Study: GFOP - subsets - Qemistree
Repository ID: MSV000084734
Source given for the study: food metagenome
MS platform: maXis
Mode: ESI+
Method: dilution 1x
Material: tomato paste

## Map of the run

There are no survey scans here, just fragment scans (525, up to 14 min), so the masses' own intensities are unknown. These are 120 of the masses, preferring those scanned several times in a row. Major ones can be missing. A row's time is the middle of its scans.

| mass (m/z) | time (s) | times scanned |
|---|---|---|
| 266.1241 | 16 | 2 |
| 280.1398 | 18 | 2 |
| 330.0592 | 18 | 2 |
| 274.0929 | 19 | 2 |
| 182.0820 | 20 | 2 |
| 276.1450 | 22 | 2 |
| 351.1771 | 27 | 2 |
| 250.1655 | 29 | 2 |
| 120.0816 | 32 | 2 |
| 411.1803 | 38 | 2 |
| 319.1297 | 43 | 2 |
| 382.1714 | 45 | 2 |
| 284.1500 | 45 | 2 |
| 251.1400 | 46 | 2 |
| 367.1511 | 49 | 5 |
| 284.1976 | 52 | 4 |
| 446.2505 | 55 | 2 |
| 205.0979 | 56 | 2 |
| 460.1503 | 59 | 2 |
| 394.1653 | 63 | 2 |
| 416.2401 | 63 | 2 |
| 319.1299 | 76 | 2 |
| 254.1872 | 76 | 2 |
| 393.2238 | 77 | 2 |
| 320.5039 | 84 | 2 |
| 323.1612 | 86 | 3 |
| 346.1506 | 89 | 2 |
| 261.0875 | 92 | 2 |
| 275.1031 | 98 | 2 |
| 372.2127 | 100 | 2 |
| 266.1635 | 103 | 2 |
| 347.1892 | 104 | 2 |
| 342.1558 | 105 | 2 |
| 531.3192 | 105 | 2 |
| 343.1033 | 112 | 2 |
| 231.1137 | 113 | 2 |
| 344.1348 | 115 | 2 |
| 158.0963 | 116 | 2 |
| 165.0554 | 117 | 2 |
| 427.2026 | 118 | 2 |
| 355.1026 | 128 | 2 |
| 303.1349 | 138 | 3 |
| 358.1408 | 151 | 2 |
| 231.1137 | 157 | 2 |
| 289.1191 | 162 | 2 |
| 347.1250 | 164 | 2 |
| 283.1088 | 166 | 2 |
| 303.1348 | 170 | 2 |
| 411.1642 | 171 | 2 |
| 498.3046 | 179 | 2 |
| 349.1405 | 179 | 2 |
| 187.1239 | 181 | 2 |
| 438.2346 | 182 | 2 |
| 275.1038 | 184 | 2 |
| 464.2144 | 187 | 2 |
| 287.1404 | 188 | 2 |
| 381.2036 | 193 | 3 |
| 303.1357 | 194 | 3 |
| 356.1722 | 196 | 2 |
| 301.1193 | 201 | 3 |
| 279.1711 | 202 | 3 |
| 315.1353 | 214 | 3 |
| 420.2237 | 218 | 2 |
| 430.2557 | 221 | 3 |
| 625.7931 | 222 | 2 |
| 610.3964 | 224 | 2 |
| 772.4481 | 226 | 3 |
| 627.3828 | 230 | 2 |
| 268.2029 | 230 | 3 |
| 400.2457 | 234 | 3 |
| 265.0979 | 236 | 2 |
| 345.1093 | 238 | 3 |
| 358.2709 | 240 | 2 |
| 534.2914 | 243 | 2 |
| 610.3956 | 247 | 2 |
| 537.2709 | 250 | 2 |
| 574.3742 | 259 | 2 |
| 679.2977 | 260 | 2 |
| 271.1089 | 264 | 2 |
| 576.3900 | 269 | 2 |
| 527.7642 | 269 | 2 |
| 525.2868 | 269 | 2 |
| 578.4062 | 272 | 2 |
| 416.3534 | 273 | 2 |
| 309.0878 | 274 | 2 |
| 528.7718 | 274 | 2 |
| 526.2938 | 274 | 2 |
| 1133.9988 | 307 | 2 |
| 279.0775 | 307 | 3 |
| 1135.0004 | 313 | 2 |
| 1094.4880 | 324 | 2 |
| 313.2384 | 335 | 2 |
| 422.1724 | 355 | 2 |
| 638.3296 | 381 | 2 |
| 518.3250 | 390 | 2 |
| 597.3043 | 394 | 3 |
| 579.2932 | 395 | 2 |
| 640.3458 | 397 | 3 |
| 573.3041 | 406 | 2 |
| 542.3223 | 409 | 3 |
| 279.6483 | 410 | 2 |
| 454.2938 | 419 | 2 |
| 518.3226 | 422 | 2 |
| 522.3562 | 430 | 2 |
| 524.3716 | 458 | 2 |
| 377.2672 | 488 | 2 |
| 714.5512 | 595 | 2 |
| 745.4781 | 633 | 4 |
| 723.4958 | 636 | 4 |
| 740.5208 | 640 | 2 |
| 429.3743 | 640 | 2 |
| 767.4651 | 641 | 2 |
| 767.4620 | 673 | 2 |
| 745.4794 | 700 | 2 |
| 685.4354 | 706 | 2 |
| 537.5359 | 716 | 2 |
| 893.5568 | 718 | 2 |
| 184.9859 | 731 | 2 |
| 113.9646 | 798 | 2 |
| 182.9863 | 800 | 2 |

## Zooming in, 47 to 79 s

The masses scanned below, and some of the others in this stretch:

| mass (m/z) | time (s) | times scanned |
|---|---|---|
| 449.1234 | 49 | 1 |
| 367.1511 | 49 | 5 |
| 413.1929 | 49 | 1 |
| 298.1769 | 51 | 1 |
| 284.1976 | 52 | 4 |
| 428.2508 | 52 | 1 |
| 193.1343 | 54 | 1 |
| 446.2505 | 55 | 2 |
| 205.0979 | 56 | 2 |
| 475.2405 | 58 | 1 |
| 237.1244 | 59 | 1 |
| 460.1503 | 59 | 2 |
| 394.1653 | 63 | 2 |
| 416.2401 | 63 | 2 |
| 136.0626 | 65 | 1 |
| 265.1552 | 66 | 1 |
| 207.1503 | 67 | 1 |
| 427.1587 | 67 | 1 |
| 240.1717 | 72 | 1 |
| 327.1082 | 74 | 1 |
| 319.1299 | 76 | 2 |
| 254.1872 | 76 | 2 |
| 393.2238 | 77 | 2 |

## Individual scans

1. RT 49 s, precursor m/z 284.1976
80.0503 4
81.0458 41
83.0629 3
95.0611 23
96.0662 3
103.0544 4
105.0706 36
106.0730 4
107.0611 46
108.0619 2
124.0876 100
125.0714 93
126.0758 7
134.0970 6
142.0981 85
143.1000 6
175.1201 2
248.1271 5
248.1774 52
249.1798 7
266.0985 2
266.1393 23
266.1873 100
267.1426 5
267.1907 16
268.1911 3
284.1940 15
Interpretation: Composition C14H26N3O3+; not identified further. Confidence 1.00.
Assigned peaks: 80.0503 C5H6N+; 81.0458 C4H5N2+; 95.0611 C5H7N2+; 105.0706 C8H9+; 107.0611 C6H7N2+; 124.0876 C6H10N3+; 125.0714 C6H9N2O+; 134.0970 C9H12N+; 142.0981 C6H12N3O+; 248.1774 C14H22N3O+ (2 H2O lost); 266.1873 C14H24N3O2+ (H2O lost)

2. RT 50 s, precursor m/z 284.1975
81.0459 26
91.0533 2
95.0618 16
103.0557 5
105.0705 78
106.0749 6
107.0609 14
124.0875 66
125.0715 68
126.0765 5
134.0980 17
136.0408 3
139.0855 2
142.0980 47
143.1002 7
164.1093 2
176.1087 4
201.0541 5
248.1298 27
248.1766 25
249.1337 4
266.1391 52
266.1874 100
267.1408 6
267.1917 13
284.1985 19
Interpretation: Best ion formula, uncertain: C14H26N3O3+. Confidence 0.89.
Assigned peaks: 81.0459 C4H5N2+; 95.0618 C5H7N2+; 103.0557 C8H7+; 105.0705 C8H9+; 107.0609 C6H7N2+; 124.0875 C6H10N3+; 125.0715 C6H9N2O+; 134.0980 C9H12N+; 142.0980 C6H12N3O+; 176.1087 C11H14NO+; 248.1766 C14H22N3O+ (2 H2O lost); 266.1874 C14H24N3O2+ (H2O lost); 284.1985 precursor

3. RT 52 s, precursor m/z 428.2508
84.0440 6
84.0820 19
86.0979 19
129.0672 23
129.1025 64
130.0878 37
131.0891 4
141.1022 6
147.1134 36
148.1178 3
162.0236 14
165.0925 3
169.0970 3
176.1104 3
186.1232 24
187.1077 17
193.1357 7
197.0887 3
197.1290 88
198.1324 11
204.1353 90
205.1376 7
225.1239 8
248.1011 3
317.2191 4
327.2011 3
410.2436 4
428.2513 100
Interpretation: Best ion formula, uncertain: C19H34N5O6+. Confidence 0.53.
Assigned peaks: 84.0440 C4H6NO+; 84.0820 C5H10N+; 86.0979 C5H12N+; 129.0672 C5H9N2O2+; 129.1025 C6H13N2O+; 130.0878 C6H12NO2+; 147.1134 C6H15N2O2+; 193.1357 C11H17N2O+; 197.1290 C10H17N2O2+; 204.1353 C8H18N3O3+; 225.1239 C11H17N2O3+; 317.2191 C14H29N4O4+; 410.2436 C19H32N5O5+ (H2O lost); 428.2513 precursor

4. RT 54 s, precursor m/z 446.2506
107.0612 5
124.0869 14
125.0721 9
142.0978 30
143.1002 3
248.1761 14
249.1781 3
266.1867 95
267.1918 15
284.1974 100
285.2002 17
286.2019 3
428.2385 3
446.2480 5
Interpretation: Ion C20H36N3O8+, likely [M+H]+ of C20H35N3O8; structure open. Confidence 0.80.
Assigned peaks: 107.0612 C6H7N2+; 124.0869 C6H10N3+; 125.0721 C6H9N2O+; 142.0978 C6H12N3O+; 248.1761 C14H22N3O+; 266.1867 C14H24N3O2+; 284.1974 C14H26N3O3+; 446.2480 precursor

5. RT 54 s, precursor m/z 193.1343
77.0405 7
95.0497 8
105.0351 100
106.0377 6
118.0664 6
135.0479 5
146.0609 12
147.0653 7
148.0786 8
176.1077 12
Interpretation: Best ion formula, uncertain: C11H17N2O+. This spectrum alone may not be enough to confirm it. Confidence 0.66.
Structure candidates for C11H16N2O [M+H]+, most likely first: Aminobutyl benzamide, NCCCCNC(=O)c1ccccc1 0.17; other 0.83
Assigned peaks: 95.0497 C6H7O+ (C5H10N2 lost); 105.0351 C7H5O+ (C4H12N2 lost); 118.0664 C8H8N+ (C3H9NO lost); 176.1077 C11H14NO+ (NH3 lost)

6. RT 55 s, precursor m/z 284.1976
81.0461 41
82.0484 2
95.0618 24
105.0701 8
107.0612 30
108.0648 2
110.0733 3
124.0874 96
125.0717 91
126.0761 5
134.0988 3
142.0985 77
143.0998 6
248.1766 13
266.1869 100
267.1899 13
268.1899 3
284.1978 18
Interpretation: Composition C14H26N3O3+; not identified further. Confidence 1.00.
Assigned peaks: 81.0461 C4H5N2+; 95.0618 C5H7N2+; 105.0701 C8H9+; 107.0612 C6H7N2+; 124.0874 C6H10N3+; 125.0717 C6H9N2O+; 142.0985 C6H12N3O+; 248.1766 C14H22N3O+ (2 H2O lost); 266.1869 C14H24N3O2+ (H2O lost); 284.1978 precursor

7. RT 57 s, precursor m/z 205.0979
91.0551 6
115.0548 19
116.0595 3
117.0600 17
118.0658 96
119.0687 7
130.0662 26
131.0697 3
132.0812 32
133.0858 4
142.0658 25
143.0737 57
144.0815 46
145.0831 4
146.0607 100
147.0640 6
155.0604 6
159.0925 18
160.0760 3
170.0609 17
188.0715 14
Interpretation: Tryptophan, C11H12N2O2, [M+H]+, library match (level 2). SMILES c12ccccc1c(CC(N)C(=O)O)c[nH]2 Regioisomers cannot be ruled out by MS2. Compound class: Organoheterocyclic compounds > Indoles and derivatives.
Assigned peaks: 91.0551 C7H7+; 115.0548 C9H7+ (C2H6N2O2 lost); 118.0658 C8H8N+ (*c1c[nH]c2ccccc12); 130.0662 C9H8N+ indolylmethyl (quinolinium); 132.0812 C9H10N+ (*Cc1c[nH]c2ccccc12); 142.0658 C10H8N+ (CH5NO2 lost); 143.0737 C10H9N+•; 144.0815 C10H10N+ (CH3NO2 lost); 146.0607 C9H8NO+ (C2H5NO lost); 159.0925 C10H11N2+ tryptophan immonium; 170.0609 C11H8NO+ (H2O + NH3 lost); 188.0715 C11H10NO2+ (NH3 lost)

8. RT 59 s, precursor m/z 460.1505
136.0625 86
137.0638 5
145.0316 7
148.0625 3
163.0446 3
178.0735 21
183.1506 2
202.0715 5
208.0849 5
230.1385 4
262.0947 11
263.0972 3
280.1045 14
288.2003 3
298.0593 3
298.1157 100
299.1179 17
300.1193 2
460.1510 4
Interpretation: Ion C17H26N5O8S+, likely [M+H]+ of C17H25N5O8S; structure open. Confidence 0.93.
Structure candidates for C17H25N5O8S [M+H]+, most likely first: CSCC1OC(n2cnc3c(NCC(=O)C(O)C(O)C(O)CO)ncnc32)C(O)C1O (in silico) 0.20; other 0.80
Assigned peaks: 136.0625 C5H6N5+; 178.0735 C7H8N5O+; 202.0715 C8H12NO5+; 208.0849 C8H10N5O2+; 460.1510 precursor

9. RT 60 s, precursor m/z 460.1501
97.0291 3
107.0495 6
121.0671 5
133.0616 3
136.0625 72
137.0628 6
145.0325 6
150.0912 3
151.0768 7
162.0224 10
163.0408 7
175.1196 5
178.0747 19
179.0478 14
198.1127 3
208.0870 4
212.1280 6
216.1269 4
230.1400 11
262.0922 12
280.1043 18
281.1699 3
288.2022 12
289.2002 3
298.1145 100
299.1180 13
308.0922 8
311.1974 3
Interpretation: Ion C17H26N5O8S+, likely [M+H]+ of C17H25N5O8S; structure open. Confidence 0.89.
Structure candidates for C17H25N5O8S [M+H]+, most likely first: CSCC1OC(n2cnc3c(NCC(=O)C(O)C(O)C(O)CO)ncnc32)C(O)C1O (in silico) 0.20; other 0.80
Assigned peaks: 107.0495 C7H7O+; 136.0625 C5H6N5+; 145.0325 C6H9O2S+; 151.0768 C9H11O2+; 162.0224 C5H8NO3S+; 163.0408 C9H7O3+; 175.1196 C6H15N4O2+; 178.0747 C9H10N2O2+•; 208.0870 C5H14N5O2S+; 230.1400 C11H20NO4+; 262.0922 C14H16NO2S+; 298.1145 C15H16N5S+; 308.0922 C10H18N3O6S+

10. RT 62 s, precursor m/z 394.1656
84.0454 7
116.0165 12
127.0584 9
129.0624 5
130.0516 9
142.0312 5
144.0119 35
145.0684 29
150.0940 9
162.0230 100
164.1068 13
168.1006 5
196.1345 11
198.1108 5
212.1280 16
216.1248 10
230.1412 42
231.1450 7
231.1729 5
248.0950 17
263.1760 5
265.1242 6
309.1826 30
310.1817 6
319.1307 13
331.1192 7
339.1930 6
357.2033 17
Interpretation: Ion C15H28N3O7S+, likely [M+H]+ of C15H27N3O7S; structure open. Confidence 0.95. Class: Carboxylic acids and derivatives.
Assigned peaks: 84.0454 C4H6NO+; 116.0165 C4H6NOS+; 127.0584 C7H11S+; 130.0516 C5H8NO3+; 144.0119 C5H6NO2S+; 145.0684 C7H13OS+; 162.0230 C5H8NO3S+; 196.1345 C11H18NO2+; 198.1108 C5H16N3O5+; 216.1248 C10H18NO4+; 230.1412 C11H20NO4+; 231.1729 C11H23N2O3+; 265.1242 C10H21N2O4S+; 310.1817 C12H28N3O4S+ (C3O3 lost)

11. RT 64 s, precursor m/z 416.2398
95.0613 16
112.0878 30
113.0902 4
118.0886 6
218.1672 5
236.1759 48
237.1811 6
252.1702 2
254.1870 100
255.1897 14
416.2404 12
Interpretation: Ion C19H34N3O7+, likely [M+H]+ of C19H33N3O7; structure open. Confidence 0.81.
Assigned peaks: 95.0613 C5H7N2+; 112.0878 C5H10N3+; 218.1672 C13H20N3+; 236.1759 C13H22N3O+; 254.1870 C13H24N3O2+; 416.2404 precursor

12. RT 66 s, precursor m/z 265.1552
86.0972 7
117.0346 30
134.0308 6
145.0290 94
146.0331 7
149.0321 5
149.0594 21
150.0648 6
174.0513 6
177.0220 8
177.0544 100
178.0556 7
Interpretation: Ion C14H21N2O3+, likely [M+H]+ of C14H20N2O3; structure open. Confidence 0.89. Class: Cinnamic acids and derivatives. This scan alone may not settle the call.
Structure candidates for C14H20N2O3 [M+H]+, most likely first: N-(5-aminopentyl)-3-(3,4-dihydroxyphenyl)prop-2-enamide, NCCCCCNC(=O)C=Cc1ccc(O)c(O)c1 (in silico) 0.19; other 0.81
Assigned peaks: 86.0972 C5H12N+; 117.0346 C8H5O+; 145.0290 C9H5O2+

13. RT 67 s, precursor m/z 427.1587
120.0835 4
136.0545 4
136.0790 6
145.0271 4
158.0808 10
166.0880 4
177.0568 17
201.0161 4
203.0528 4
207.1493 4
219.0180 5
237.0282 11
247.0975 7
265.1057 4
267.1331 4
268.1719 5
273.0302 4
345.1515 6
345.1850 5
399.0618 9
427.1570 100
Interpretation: Precursor loses C6H10O5 to 265.1057, C6H12O6 to 247.0975.

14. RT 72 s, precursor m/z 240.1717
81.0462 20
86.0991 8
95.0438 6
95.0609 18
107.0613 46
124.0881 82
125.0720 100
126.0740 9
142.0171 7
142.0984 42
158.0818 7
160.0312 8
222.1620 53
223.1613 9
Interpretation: Likely CCCCCC(=O)NC(CO)Cc1cnc[nH]1 (C12H21N3O2, [M+H]+). Confidence 0.71. Class: Fatty Acyls.
Structure candidates for C12H21N3O2 [M+H]+, most likely first: CCCCCC(=O)NC(CO)Cc1cnc[nH]1 0.71; other 0.29
Assigned peaks: 81.0462 C4H5N2+ (*Cc1cnc[nH]1); 95.0609 C5H7N2+; 107.0613 C6H7N2+; 124.0881 C6H10N3+; 125.0720 C6H9N2O+ (*C(CO)Cc1cnc[nH]1); 142.0984 C6H12N3O+ (*NC(CO)Cc1cnc[nH]1); 222.1620 C12H20N3O+ (H2O lost)

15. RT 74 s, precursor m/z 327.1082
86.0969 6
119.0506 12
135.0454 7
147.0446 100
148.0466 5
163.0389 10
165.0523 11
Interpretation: Likely Coumaroyl Hexoside, O=C(C=Cc1ccc(O)cc1)OC1OC(CO)C(O)C(O)C1O or a close isomer (C15H18O8, [M+H]+). Confidence 0.79. Class: Cinnamic acids and derivatives.
Structure candidates for C15H18O8 [M+H]+, most likely first: Coumaroyl Hexoside, O=C(C=Cc1ccc(O)cc1)OC1OC(CO)C(O)C(O)C1O 0.16; O=C(O)C=Cc1ccc(OC2OC(CO)C(O)C(O)C2O)cc1 0.07; O=C(C=Cc1ccccc1O)OC1OC(CO)C(O)C(O)C1O 0.04; O=C(C=Cc1ccc(O)cc1)OCC1OC(O)C(O)C(O)C1O 0.03; O=c1ccc2c(o1)CC(OC1OC(CO)C(O)C(O)C1O)C=C2 0.03; other 0.67
Assigned peaks: 119.0506 C8H7O+; 135.0454 C8H7O2+; 147.0446 C9H7O2+

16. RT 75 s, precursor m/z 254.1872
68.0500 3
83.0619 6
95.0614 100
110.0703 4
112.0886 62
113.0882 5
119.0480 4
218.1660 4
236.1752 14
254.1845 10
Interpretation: Ion C13H24N3O2+, likely [M+H]+ of C13H23N3O2; structure open. Confidence 0.99. Class: Fatty Acyls.
Structure candidates for C13H23N3O2 [M+H]+, most likely first: CCCCCC(O)CC(=O)NCCc1cnc[nH]1 (in silico) 0.13; other 0.87
Assigned peaks: 83.0619 C4H7N2+; 95.0614 C5H7N2+; 218.1660 C13H20N3+ (2 H2O lost)

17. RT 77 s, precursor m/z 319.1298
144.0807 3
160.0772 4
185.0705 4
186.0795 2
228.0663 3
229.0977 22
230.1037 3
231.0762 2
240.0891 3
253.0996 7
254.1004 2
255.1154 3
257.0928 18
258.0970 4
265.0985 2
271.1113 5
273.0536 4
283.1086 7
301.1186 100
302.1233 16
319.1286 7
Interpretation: Ion C16H19N2O5+, likely [M+H]+ of C16H18N2O5; structure open. Confidence 0.83.
Assigned peaks: 160.0772 C10H10NO+; 229.0977 C13H13N2O2+ (C3H6O3 lost); 253.0996 C15H13N2O2+; 257.0928 C14H13N2O3+ (C2H6O2 lost); 283.1086 C16H15N2O3+ (2 H2O lost); 301.1186 C16H17N2O4+ (H2O lost); 319.1286 precursor

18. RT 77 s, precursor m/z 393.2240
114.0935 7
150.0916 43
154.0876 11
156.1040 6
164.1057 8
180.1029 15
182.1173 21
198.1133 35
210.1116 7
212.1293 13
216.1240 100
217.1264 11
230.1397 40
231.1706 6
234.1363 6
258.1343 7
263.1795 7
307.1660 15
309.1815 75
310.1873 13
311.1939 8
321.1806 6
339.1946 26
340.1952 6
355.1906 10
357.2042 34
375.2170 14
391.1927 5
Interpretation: Ion C17H33N2O8+, likely [M+H]+ of C17H32N2O8; structure open. Confidence 0.97. Class: Carboxylic acids and derivatives.
Assigned peaks: 150.0916 C9H12NO+; 154.0876 C8H12NO2+; 180.1029 C10H14NO2+; 198.1133 C10H16NO3+; 212.1293 C11H18NO3+; 216.1240 C10H18NO4+; 230.1397 C11H20NO4+; 231.1706 C11H23N2O3+; 234.1363 C10H20NO5+; 258.1343 C12H20NO5+; 307.1660 C16H23N2O4+; 309.1815 C16H25N2O4+; 339.1946 C17H27N2O5+ (3 H2O lost); 357.2042 C17H29N2O6+ (2 H2O lost); 375.2170 C17H31N2O7+ (H2O lost)

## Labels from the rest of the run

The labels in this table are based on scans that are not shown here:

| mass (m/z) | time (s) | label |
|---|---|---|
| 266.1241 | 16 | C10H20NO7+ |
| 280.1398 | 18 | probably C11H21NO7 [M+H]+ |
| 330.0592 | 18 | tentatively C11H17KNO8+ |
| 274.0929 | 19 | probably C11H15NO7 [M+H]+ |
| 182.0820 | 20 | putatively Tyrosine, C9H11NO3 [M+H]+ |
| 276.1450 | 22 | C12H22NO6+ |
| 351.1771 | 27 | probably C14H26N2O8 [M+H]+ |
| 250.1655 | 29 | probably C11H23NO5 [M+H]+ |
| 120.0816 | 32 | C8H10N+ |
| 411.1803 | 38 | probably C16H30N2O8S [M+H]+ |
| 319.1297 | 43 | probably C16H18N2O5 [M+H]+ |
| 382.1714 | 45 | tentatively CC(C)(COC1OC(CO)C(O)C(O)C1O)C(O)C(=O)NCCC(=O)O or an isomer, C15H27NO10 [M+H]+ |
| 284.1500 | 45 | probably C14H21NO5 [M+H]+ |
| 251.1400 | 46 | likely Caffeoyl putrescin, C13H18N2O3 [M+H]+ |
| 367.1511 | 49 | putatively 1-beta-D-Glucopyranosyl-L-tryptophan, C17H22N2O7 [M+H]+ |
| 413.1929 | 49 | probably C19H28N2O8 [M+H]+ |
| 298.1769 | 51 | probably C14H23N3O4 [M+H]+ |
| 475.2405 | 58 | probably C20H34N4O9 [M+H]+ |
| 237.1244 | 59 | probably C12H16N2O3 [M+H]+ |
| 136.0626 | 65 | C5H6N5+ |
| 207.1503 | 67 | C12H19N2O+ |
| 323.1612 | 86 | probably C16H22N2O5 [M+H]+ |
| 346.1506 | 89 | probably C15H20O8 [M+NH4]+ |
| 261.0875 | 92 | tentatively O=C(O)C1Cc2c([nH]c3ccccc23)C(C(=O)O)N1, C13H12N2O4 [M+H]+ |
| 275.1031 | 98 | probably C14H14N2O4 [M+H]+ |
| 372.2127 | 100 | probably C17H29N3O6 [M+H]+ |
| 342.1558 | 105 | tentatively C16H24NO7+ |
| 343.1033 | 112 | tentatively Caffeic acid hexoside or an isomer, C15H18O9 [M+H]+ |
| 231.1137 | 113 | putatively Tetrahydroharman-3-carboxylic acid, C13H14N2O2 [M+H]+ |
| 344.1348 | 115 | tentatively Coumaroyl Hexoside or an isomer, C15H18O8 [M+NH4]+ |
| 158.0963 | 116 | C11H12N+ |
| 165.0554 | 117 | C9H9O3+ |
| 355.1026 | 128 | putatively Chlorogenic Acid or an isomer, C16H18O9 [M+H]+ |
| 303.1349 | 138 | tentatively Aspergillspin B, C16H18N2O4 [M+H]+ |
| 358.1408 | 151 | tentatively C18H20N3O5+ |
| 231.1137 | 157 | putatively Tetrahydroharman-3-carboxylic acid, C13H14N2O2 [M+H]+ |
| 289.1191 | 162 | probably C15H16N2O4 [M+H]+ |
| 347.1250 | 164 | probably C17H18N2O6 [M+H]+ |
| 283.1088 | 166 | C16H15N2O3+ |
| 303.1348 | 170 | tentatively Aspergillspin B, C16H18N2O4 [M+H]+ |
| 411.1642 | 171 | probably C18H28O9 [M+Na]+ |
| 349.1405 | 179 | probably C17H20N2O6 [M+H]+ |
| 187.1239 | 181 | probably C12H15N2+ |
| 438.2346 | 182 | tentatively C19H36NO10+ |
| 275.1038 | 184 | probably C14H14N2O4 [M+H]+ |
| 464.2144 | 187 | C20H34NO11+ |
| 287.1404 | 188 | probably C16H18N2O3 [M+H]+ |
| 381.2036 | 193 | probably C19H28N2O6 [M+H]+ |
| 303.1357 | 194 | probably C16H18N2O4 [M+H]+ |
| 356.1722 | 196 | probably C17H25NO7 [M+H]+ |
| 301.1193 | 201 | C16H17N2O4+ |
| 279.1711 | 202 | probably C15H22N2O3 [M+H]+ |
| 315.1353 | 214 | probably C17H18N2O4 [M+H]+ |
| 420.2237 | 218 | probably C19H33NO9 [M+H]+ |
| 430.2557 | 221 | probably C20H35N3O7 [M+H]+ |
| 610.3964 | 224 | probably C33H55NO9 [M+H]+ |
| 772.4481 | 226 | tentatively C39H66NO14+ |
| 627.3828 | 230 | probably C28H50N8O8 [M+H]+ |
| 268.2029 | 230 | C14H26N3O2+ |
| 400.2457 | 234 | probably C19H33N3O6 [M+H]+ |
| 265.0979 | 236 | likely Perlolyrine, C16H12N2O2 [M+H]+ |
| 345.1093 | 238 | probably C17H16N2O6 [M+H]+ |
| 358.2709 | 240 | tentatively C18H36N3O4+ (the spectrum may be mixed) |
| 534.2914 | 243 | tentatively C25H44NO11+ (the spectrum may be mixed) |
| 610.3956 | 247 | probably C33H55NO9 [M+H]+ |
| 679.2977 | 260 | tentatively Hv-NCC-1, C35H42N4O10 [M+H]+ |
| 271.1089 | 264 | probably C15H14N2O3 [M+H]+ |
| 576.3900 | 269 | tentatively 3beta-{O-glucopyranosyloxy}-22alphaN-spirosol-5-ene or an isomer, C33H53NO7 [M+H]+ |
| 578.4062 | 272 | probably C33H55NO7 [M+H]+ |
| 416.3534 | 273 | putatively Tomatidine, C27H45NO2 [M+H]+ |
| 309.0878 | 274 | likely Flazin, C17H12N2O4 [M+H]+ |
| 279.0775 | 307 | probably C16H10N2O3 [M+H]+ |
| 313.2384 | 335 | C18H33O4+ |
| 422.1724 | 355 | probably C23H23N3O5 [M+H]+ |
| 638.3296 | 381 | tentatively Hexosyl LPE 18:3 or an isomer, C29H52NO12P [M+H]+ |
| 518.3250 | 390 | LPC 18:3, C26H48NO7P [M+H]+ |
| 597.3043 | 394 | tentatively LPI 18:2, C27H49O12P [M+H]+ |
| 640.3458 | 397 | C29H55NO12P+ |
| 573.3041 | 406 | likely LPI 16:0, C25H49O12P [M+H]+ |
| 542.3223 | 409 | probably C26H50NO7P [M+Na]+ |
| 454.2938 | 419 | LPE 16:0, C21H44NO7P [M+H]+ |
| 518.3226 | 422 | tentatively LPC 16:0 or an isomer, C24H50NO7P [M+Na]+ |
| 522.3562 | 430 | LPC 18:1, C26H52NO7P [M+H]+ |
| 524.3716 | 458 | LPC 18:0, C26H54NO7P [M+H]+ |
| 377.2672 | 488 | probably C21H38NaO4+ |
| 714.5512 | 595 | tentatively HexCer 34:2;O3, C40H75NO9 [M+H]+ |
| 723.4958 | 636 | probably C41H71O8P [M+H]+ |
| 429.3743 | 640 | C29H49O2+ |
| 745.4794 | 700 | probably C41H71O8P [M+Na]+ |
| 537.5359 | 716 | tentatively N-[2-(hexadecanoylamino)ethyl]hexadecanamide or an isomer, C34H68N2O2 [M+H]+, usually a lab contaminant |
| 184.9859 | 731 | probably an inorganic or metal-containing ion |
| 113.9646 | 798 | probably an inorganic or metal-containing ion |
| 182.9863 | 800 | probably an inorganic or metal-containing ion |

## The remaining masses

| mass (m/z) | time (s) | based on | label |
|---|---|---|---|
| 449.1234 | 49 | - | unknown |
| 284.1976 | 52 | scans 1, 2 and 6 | C14H26N3O3+ |
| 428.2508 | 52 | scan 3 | tentatively C19H34N5O6+ |
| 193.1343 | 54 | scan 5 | tentatively C11H17N2O+ |
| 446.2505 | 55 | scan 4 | probably C20H35N3O8 [M+H]+ |
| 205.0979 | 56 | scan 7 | putatively Tryptophan, C11H12N2O2 [M+H]+ |
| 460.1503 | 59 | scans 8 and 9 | probably C17H25N5O8S [M+H]+ |
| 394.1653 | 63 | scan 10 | probably C15H27N3O7S [M+H]+ |
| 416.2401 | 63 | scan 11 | probably C19H33N3O7 [M+H]+ |
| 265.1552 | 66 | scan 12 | probably C14H20N2O3 [M+H]+ |
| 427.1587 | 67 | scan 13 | unknown |
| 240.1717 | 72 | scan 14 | likely CCCCCC(=O)NC(CO)Cc1cnc[nH]1, C12H21N3O2 [M+H]+ |
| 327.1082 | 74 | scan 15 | likely Coumaroyl Hexoside or an isomer, C15H18O8 [M+H]+ |
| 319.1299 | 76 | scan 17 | probably C16H18N2O5 [M+H]+ |
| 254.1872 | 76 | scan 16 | probably C13H23N3O2 [M+H]+ |
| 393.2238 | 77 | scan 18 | probably C17H32N2O8 [M+H]+ |
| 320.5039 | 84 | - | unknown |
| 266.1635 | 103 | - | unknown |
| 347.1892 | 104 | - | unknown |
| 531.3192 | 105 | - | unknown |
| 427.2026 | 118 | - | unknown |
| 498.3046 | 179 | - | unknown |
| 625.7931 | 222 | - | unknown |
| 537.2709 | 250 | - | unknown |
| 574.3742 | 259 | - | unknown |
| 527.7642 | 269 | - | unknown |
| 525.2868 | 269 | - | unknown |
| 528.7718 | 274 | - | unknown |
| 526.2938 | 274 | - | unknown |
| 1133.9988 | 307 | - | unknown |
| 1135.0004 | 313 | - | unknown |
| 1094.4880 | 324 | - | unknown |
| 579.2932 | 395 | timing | probably [M+H-H2O]+ of the molecule that gives 597.3043 (tentatively LPI 18:2) |
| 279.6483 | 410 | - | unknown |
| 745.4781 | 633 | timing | probably [M+Na]+ of the molecule that gives 723.4958 (C41H71O8P) |
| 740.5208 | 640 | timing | probably [M+NH4]+ of the molecule that gives 723.4958 (C41H71O8P) |
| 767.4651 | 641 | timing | probably [M+2Na-H]+ of the molecule that gives 723.4958 (C41H71O8P) |
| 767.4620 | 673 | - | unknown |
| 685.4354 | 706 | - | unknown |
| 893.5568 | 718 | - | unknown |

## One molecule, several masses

- At 394 s, 2 masses probably come from one molecule, tentatively LPI 18:2 (C27H49O12P): 597.3043 [M+H]+ and 579.2932 [M+H-H2O]+.
- At 636 s, 4 masses probably come from one molecule, C41H71O8P: 723.4958 [M+H]+, 745.4781 [M+Na]+, 740.5208 [M+NH4]+ and 767.4651 [M+2Na-H]+.